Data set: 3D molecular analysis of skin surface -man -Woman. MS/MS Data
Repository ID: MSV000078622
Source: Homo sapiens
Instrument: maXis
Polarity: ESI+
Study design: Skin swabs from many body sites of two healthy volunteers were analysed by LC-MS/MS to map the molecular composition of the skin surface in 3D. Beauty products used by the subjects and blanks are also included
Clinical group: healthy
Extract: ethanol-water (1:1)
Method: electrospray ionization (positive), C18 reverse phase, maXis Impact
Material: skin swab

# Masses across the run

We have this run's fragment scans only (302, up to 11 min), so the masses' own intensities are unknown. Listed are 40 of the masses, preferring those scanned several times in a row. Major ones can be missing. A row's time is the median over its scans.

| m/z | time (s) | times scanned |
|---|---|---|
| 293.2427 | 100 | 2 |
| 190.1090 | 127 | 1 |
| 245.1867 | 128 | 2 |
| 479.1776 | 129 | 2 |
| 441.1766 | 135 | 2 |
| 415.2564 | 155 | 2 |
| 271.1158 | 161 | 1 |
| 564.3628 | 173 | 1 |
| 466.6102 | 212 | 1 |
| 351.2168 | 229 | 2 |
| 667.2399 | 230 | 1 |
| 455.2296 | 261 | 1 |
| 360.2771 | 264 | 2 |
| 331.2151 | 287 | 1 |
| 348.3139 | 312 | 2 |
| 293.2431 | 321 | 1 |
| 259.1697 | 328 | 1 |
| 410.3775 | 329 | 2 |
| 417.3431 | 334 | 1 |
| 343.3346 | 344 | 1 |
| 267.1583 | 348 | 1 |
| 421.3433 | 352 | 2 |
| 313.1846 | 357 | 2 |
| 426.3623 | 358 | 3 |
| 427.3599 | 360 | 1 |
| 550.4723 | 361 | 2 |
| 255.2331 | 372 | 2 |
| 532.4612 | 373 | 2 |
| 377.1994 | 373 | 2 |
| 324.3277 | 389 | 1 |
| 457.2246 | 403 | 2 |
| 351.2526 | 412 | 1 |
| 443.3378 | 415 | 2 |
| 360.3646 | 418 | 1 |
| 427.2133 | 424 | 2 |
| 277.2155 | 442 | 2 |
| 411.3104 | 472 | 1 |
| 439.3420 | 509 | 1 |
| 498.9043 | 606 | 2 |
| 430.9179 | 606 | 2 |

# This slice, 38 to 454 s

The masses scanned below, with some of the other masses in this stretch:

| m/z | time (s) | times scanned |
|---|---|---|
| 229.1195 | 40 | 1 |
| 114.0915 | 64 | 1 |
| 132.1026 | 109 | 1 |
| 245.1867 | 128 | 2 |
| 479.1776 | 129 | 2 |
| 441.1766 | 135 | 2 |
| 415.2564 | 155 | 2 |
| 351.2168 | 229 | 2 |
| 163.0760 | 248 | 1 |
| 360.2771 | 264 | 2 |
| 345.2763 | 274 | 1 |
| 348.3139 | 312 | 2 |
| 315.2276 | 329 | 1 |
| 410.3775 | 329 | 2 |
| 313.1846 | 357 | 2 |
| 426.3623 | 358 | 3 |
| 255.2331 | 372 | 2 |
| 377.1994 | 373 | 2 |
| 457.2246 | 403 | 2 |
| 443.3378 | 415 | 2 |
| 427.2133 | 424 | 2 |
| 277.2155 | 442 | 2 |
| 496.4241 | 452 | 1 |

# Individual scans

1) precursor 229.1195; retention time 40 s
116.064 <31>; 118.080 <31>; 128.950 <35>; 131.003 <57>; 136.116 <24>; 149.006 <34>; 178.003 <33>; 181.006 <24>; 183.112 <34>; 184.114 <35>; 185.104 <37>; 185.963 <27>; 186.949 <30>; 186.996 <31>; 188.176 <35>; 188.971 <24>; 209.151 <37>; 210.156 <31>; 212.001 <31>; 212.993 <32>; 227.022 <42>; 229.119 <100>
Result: Best ion formula, uncertain: C10H17N2O4+. This scan alone may not settle the call. Much of the strong signal is not assigned to this ion.

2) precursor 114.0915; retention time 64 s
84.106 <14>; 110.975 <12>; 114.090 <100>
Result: The ion is C6H12NO+. This scan alone may not settle the call.

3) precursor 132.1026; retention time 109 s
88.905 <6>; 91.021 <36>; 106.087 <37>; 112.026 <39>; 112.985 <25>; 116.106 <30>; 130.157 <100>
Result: Best ion formula, uncertain: C6H14NO2+. Much of the strong signal is not assigned to this ion.

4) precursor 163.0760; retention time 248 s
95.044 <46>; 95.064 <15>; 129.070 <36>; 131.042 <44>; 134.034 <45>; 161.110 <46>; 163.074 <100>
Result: Best ion formula, uncertain: C10H11O2+. This scan alone may not settle the call.

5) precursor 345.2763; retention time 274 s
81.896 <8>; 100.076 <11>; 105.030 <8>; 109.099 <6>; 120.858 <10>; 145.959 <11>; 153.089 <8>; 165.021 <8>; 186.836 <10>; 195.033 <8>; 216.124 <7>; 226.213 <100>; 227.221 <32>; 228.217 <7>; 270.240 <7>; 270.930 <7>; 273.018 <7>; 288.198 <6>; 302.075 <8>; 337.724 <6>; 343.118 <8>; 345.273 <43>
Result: Best ion formula, uncertain: C18H37N2O4+.

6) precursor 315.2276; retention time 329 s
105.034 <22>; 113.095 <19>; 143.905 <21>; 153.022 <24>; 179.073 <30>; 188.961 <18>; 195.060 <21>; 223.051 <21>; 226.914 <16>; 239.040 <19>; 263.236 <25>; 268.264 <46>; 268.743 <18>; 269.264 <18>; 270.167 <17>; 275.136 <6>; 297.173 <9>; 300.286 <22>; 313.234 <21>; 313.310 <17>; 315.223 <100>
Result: The ion is C14H32N2NaO4+. This ion alone may not settle the call. Much of the strong signal is not assigned to this ion.

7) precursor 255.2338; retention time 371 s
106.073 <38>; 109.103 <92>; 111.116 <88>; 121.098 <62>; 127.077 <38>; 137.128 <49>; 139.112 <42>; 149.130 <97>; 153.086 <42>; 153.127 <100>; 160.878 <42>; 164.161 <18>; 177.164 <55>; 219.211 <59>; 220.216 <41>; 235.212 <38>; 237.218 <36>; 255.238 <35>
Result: Likely formula C16H30O2 ([M+H]+, ion C16H31O2+). Much of the strong signal is not assigned to this ion.

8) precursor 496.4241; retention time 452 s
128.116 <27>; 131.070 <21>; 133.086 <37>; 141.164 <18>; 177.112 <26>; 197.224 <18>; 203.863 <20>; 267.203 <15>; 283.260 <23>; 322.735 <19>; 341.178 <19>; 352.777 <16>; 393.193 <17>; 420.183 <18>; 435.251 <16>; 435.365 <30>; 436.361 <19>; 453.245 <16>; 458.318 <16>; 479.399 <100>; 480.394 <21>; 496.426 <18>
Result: Best ion formula, uncertain: C26H58NO7+. This scan alone may not settle the call.

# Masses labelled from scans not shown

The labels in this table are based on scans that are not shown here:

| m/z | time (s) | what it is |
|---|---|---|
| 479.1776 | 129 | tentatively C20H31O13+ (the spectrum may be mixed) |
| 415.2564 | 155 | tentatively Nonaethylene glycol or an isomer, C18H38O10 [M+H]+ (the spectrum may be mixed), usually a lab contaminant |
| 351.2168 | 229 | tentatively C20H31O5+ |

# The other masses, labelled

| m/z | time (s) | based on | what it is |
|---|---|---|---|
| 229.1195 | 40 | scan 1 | tentatively C10H17N2O4+ (the spectrum may be mixed) |
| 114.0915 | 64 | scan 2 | probably C6H12NO+ |
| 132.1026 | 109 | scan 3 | tentatively C6H14NO2+ (the spectrum may be mixed) |
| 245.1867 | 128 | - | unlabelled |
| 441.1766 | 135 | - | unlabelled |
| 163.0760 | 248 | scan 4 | tentatively C10H11O2+ |
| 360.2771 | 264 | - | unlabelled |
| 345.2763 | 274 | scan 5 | tentatively C18H37N2O4+ |
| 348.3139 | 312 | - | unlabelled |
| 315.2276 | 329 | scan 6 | probably C14H32N2NaO4+ (the spectrum may be mixed) |
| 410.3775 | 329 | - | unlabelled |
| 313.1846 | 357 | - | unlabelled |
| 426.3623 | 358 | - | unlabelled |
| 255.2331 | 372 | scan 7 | probably C16H30O2 [M+H]+ (the spectrum may be mixed) |
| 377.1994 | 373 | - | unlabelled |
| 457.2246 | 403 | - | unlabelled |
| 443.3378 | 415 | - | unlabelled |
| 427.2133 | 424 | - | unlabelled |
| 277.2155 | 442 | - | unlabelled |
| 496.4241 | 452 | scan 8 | tentatively C26H58NO7+ |